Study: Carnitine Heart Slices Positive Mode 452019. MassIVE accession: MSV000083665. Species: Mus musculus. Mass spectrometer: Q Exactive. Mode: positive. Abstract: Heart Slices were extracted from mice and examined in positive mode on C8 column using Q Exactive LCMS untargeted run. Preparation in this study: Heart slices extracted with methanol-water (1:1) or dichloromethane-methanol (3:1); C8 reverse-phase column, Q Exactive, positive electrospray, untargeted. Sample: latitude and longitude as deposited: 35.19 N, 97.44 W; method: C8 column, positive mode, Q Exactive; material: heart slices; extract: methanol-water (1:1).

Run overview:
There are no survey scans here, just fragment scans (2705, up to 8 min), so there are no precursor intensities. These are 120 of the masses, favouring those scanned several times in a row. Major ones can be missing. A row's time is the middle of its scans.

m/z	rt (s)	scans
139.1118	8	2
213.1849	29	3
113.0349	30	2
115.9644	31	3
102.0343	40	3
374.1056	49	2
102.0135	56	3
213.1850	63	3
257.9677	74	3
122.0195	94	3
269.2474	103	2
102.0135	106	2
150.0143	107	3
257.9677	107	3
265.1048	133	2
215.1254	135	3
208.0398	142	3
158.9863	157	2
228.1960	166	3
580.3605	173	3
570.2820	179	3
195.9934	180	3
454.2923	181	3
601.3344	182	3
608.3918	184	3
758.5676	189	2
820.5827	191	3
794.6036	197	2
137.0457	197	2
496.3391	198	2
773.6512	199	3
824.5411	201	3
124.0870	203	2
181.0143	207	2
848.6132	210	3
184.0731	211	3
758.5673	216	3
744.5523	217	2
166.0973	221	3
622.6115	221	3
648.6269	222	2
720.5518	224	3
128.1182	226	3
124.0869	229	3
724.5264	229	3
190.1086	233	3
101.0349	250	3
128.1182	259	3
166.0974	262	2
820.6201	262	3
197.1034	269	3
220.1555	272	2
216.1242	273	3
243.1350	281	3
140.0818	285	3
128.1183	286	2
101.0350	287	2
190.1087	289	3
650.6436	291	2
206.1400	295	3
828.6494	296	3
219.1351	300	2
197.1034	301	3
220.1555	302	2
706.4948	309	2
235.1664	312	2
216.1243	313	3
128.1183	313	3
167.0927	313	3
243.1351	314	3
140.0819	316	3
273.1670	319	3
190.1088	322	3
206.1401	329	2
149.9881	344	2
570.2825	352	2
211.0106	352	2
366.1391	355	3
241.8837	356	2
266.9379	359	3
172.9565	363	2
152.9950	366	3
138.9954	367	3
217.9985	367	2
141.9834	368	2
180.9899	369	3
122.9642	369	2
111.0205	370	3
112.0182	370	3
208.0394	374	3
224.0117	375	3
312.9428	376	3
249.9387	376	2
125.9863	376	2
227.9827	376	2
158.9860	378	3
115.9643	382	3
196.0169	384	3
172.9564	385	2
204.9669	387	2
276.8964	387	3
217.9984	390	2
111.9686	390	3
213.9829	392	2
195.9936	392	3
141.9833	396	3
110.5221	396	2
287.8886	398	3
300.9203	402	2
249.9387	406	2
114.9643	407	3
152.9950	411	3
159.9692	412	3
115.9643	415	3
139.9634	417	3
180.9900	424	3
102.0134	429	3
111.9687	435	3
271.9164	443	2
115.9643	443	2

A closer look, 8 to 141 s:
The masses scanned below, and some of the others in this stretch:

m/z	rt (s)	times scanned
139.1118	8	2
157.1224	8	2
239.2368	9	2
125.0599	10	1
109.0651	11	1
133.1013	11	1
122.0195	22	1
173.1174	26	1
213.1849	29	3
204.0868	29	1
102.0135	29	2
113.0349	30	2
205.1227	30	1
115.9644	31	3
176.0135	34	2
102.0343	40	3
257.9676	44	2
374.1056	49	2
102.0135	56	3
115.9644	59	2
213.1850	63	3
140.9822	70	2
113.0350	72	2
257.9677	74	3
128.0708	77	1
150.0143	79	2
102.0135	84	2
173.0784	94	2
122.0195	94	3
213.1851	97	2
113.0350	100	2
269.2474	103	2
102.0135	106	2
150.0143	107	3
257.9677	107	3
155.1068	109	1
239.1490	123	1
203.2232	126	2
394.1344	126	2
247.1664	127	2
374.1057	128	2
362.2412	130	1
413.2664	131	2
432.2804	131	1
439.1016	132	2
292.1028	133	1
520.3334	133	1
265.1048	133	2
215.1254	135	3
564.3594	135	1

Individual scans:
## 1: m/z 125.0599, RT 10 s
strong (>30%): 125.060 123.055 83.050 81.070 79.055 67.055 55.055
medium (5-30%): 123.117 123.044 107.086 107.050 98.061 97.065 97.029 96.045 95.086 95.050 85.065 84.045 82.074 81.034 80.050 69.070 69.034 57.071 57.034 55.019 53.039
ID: Ion C7H9O2+, likely [M+H]+ of C7H8O2; structure open. (p = 0.76).
Chance of each structure for C7H8O2 [M+H]+: 0.08 Gastrodigenin, OCc1ccc(O)cc1 | 0.07 Methylhydroquinone, Cc1cc(O)ccc1O | 0.04 3-hydroxybenzyl alcohol, OCc1cccc(O)c1 | 0.03 Salicyl alcohol, OCc1ccccc1O | 0.78 other
Annotated peaks: m/z 125.060 C7H9O2+ (precursor) | m/z 107.050 C7H7O+ loss of H2O | m/z 97.065 C6H9O+ loss of CO | m/z 97.029 C5H5O2+ loss of C2H4 | m/z 95.050 C6H7O+ loss of CH2O | m/z 83.050 C5H7O+ loss of C2H2O | m/z 81.070 C6H9+ loss of CO2 | m/z 81.034 C5H5O+ loss of C2H4O | m/z 79.055 C6H7+ loss of CH2O2 | m/z 69.070 C5H9+ loss of C2O2 | m/z 69.034 C4H5O+ loss of C3H4O | m/z 67.055 C5H7+ loss of C2H2O2 | m/z 57.034 C3H5O+ loss of C4H4O | m/z 55.055 C4H7+ loss of C3H2O2 | m/z 55.019 C3H3O+ loss of C4H6O | m/z 53.039 C4H5+ loss of C3H4O2

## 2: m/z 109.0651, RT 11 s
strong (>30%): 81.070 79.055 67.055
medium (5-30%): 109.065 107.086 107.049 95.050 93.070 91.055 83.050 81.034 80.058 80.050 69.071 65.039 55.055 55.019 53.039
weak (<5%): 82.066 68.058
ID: The ion is C7H9O+. (p = 1.00).
Annotated peaks: m/z 109.065 C7H9O+ (precursor) | m/z 95.050 C6H7O+ loss of CH2 | m/z 91.055 C7H7+ loss of H2O | m/z 83.050 C5H7O+ loss of C2H2 | m/z 81.070 C6H9+ loss of CO | m/z 81.034 C5H5O+ loss of C2H4 | m/z 79.055 C6H7+ loss of CH2O | m/z 67.055 C5H7+ loss of C2H2O | m/z 65.039 C5H5+ loss of C2H4O | m/z 55.055 C4H7+ loss of C3H2O | m/z 55.019 C3H3O+ loss of C4H6 | m/z 53.039 C4H5+ loss of C3H4O

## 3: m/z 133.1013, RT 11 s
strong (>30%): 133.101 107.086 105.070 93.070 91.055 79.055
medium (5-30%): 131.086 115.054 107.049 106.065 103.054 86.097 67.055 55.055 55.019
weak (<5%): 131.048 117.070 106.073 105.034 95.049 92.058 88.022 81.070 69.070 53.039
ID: Formula only (level 4): ion C10H13+; adduct uncertain.
Annotated peaks: m/z 133.101 C10H13+ (precursor) | m/z 107.086 C8H11+ loss of C2H2 | m/z 105.070 C8H9+ loss of C2H4 | m/z 103.054 C8H7+ loss of C2H6 | m/z 93.070 C7H9+ loss of C3H4 | m/z 91.055 C7H7+ loss of C3H6 | m/z 79.055 C6H7+ loss of C4H6 | m/z 67.055 C5H7+ loss of C5H6 | m/z 55.055 C4H7+ loss of C6H6 | m/z 53.039 C4H5+ loss of C6H8

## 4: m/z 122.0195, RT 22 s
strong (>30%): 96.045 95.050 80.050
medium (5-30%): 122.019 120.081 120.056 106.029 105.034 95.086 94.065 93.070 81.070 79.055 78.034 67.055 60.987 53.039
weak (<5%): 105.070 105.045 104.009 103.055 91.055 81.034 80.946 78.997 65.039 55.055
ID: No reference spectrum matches. No confident formula.

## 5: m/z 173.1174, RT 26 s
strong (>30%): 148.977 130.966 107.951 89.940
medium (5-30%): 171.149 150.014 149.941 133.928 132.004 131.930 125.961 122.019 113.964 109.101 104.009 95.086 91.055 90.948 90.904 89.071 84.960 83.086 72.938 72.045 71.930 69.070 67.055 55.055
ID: Best ion formula, uncertain: C9H17O3+. The call may need more than this one scan. Much of the strong signal is not assigned to this ion.

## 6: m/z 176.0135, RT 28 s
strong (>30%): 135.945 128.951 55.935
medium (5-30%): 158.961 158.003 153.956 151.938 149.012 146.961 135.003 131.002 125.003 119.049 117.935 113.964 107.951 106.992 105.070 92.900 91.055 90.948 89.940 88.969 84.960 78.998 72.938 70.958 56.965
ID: Likely inorganic or metal-containing ion. (p = 0.80)

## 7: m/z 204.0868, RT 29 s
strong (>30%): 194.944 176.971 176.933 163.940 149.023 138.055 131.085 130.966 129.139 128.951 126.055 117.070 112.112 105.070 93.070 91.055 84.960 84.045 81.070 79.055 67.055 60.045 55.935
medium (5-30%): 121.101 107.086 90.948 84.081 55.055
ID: Best ion formula, uncertain: C8H14NO5+. This scan alone may not settle the call. Much of the strong signal is not assigned to this ion.

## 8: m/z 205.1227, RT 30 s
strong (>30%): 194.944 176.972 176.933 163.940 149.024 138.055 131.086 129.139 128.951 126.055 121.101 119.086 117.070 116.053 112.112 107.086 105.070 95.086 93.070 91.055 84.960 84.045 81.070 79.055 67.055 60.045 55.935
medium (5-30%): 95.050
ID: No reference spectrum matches. No confident formula. Small ions: 131.086 C10H11+, 129.139 C7H17N2+, 121.101 C9H13+, 119.086 C9H11+, 117.070 C9H9+, 112.112 C7H14N+, 107.086 C8H11+, 105.070 C8H9+, 95.086 C7H11+, 95.050 C6H7O+, 93.070 C7H9+, 91.055 C7H7+, 81.070 C6H9+, 79.055 C6H7+, 67.055 C5H7+. Often a marker: 91.055 (benzyl or tropylium); isomers are possible.

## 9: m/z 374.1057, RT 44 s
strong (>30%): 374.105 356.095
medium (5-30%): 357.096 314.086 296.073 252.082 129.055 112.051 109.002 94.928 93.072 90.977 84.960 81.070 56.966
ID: Ion C13H21NNaO10+, likely [M+Na]+ of C13H21NO10; structure open. (p = 0.93).
Chance of each structure for C13H21NO10 [M+Na]+: 0.21 N-Acetyl-9-O-acetylneuraminic acid, CC(=O)NC1C(O)CC(O)(C(=O)O)OC1C(O)C(O)COC(C)=O | 0.18 CC(=O)NC1C(OC(C)=O)CC(O)(C(=O)O)OC1C(O)C(O)CO | 0.11 7-O-Acetyl-N-acetylneuraminic acid, CC(=O)NC1C(O)CC(O)(C(=O)O)OC1C(OC(C)=O)C(O)CO | 0.04 CC(=O)N(C(C)=O)C1C(O)CC(O)(C(=O)O)OC1C(O)C(O)CO | 0.46 other
Annotated peaks: m/z 374.105 C13H21NNaO10+ (precursor) | m/z 356.095 C13H19NNaO9+ loss of H2O | m/z 314.086 C11H17NNaO8+ loss of C2H4O2 | m/z 129.055 C6H9O3+ | m/z 81.070 C6H9+

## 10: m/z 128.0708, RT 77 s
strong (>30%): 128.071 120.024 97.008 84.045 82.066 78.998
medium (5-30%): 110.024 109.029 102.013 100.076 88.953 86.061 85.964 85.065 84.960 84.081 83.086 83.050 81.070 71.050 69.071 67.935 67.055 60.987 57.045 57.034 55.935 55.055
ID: Best ion formula, uncertain: C6H10NO2+.

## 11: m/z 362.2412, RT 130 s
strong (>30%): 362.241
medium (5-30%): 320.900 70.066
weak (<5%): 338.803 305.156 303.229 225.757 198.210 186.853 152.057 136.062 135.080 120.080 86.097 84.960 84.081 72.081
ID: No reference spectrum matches. No confident formula. Small ions: 120.080 C8H10N+, 86.097 C5H12N+, 84.081 C5H10N+, 72.081 C4H10N+, 70.066 C4H8N+. Often a marker: 86.097 (leucine or isoleucine immonium), 84.081 (lysine or pipecolate immonium), 70.066 (proline immonium); isomers are possible.

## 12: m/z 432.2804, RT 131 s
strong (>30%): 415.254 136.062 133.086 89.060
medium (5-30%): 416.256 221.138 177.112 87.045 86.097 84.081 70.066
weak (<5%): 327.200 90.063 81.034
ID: The ion is C18H42NO10+. (p = 1.00). Likely class: Organooxygen compounds.
Annotated peaks: m/z 415.254 C18H39O10+ loss of NH3 | m/z 177.112 C8H17O4+ | m/z 133.086 C6H13O3+ | m/z 89.060 C4H9O2+ | m/z 87.045 C4H7O2+ | m/z 81.034 C5H5O+

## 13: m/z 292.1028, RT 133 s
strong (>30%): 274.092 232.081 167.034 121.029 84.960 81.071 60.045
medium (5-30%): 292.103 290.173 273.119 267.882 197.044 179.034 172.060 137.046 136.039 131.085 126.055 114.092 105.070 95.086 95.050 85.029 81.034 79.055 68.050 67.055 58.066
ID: The ion is C11H18NO8+. (p = 1.00).
Annotated peaks: m/z 292.103 C11H18NO8+ (precursor) | m/z 274.092 C11H16NO7+ loss of H2O | m/z 232.081 C9H14NO6+ loss of C2H4O2 | m/z 179.034 C9H7O4+ | m/z 172.060 C7H10NO4+ | m/z 167.034 C8H7O4+ | m/z 136.039 C7H6NO2+ | m/z 126.055 C6H8NO2+ | m/z 121.029 C7H5O2+ | m/z 114.092 C6H12NO+ | m/z 105.070 C8H9+ | m/z 95.086 C7H11+ | m/z 95.050 C6H7O+ | m/z 85.029 C4H5O2+ | m/z 81.071 C6H9+ | m/z 81.034 C5H5O+ | m/z 79.055 C6H7+ | m/z 68.050 C4H6N+ | m/z 67.055 C5H7+ | m/z 60.045 C2H6NO+ | m/z 58.066 C3H8N+

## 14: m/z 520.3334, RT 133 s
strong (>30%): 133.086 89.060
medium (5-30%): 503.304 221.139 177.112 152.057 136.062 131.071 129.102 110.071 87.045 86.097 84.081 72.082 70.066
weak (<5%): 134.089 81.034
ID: The ion is C22H50NO12+. (p = 0.98). Likely class: Organooxygen compounds.
Annotated peaks: m/z 221.139 C10H21O5+ | m/z 177.112 C8H17O4+ | m/z 152.057 C4H10NO5+ | m/z 133.086 C6H13O3+ | m/z 131.071 C6H11O3+ | m/z 89.060 C4H9O2+ | m/z 87.045 C4H7O2+

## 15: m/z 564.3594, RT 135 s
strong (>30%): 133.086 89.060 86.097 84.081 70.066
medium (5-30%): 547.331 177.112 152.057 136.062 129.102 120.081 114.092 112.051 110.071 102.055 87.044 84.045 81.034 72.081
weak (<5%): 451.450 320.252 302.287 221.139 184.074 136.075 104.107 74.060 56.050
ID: The ion is C24H54NO13+. (p = 0.99). Likely class: Organooxygen compounds.
Annotated peaks: m/z 221.139 C10H21O5+ | m/z 177.112 C8H17O4+ | m/z 133.086 C6H13O3+ | m/z 89.060 C4H9O2+ | m/z 87.044 C4H7O2+ | m/z 81.034 C5H5O+

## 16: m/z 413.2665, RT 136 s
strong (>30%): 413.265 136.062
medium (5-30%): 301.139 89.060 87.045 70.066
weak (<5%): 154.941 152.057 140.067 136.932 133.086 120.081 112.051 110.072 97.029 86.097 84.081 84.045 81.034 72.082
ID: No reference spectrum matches. No confident formula. Small ions: 89.060 C4H9O2+, 87.045 C4H7O2+, 86.097 C5H12N+, 84.081 C5H10N+, 81.034 C5H5O+, 70.066 C4H8N+.

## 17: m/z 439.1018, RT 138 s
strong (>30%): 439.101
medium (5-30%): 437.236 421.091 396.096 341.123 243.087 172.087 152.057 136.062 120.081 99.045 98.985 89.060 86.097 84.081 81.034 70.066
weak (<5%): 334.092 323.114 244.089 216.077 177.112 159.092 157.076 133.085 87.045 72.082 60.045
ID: Ion C17H20N4O8P+, likely [M+H]+ of C17H19N4O8P; structure open. This scan alone may not settle the call. (p = 0.76).
Chance of each structure for C17H19N4O8P [M+H]+: 0.12 Cc1cc2nc3c(O)nc(=O)nc-3n(CC(O)C(O)C3COP(=O)(O)O3)c2cc1C | 0.03 Cc1cc2nc3c(=O)[nH]c(=O)nc-3n(CC(O)C3OP(=O)(O)OCC3O)c2cc1C (in silico) | 0.85 other
Annotated peaks: m/z 439.101 C17H20N4O8P+ (precursor) | m/z 421.091 C17H18N4O7P+ loss of H2O | m/z 396.096 C16H19N3O7P+ loss of HNCO | m/z 172.087 C10H10N3+ | m/z 159.092 C10H11N2+ | m/z 152.057 C4H10NO5+ | m/z 136.062 C4H10NO4+ | m/z 120.081 C8H10N+ | m/z 99.045 C5H7O2+ | m/z 98.985 H4O4P+ | m/z 89.060 C4H9O2+ | m/z 87.045 C4H7O2+ | m/z 86.097 C5H12N+ | m/z 84.081 C5H10N+ | m/z 81.034 C5H5O+ | m/z 72.082 C4H10N+ | m/z 70.066 C4H8N+ | m/z 60.045 C2H6NO+

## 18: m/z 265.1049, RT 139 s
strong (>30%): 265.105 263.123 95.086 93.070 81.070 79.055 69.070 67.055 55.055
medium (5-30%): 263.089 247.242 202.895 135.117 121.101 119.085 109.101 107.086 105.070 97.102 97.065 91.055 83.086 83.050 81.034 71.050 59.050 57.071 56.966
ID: Best ion formula, uncertain: C12H18NaO5+. This scan alone may not settle the call. (p = 0.70).
Annotated peaks: m/z 265.105 C12H18NaO5+ (precursor) | m/z 135.117 C10H15+ | m/z 121.101 C9H13+ | m/z 119.085 C9H11+ | m/z 109.101 C8H13+ | m/z 107.086 C8H11+ | m/z 105.070 C8H9+ | m/z 97.102 C7H13+ | m/z 97.065 C6H9O+ | m/z 95.086 C7H11+ | m/z 93.070 C7H9+ | m/z 91.055 C7H7+ | m/z 83.086 C6H11+ | m/z 83.050 C5H7O+ | m/z 81.070 C6H9+ | m/z 81.034 C5H5O+ | m/z 79.055 C6H7+ | m/z 71.050 C4H7O+ | m/z 69.070 C5H9+ | m/z 67.055 C5H7+ | m/z 59.050 C3H7O+ | m/z 57.071 C4H9+ | m/z 55.055 C4H7+

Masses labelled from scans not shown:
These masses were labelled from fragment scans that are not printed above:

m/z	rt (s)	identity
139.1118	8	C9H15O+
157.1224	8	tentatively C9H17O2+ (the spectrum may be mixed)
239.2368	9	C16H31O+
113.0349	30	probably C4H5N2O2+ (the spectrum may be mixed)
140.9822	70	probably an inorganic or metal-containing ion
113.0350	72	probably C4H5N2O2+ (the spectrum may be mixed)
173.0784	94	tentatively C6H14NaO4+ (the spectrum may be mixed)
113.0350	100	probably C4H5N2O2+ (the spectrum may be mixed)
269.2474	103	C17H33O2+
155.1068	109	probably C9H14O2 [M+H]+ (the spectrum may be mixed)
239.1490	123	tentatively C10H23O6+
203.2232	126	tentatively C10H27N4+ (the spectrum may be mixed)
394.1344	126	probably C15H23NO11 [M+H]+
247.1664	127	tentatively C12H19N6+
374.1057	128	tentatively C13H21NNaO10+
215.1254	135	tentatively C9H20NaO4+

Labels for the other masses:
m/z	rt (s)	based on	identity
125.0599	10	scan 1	probably C7H8O2 [M+H]+
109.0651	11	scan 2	C7H9O+
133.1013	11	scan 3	C10H13+
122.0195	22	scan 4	unlabelled
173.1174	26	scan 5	tentatively C9H17O3+ (the spectrum may be mixed)
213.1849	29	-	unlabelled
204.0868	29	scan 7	tentatively C8H14NO5+ (the spectrum may be mixed)
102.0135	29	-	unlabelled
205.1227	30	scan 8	unlabelled
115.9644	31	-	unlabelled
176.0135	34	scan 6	probably an inorganic or metal-containing ion
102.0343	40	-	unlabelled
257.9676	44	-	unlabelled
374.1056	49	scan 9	probably C13H21NO10 [M+Na]+
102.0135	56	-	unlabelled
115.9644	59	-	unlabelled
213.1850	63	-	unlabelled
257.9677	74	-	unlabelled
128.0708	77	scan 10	tentatively C6H10NO2+
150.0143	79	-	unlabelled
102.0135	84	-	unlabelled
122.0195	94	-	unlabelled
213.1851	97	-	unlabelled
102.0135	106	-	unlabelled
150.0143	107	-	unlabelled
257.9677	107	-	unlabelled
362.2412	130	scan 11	unlabelled
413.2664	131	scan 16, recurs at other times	unlabelled (perhaps background, or a peak's tail)
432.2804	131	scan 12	C18H42NO10+
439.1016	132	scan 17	probably C17H19N4O8P [M+H]+
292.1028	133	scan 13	C11H18NO8+
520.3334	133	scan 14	C22H50NO12+
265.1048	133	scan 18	tentatively C12H18NaO5+
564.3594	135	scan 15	C24H54NO13+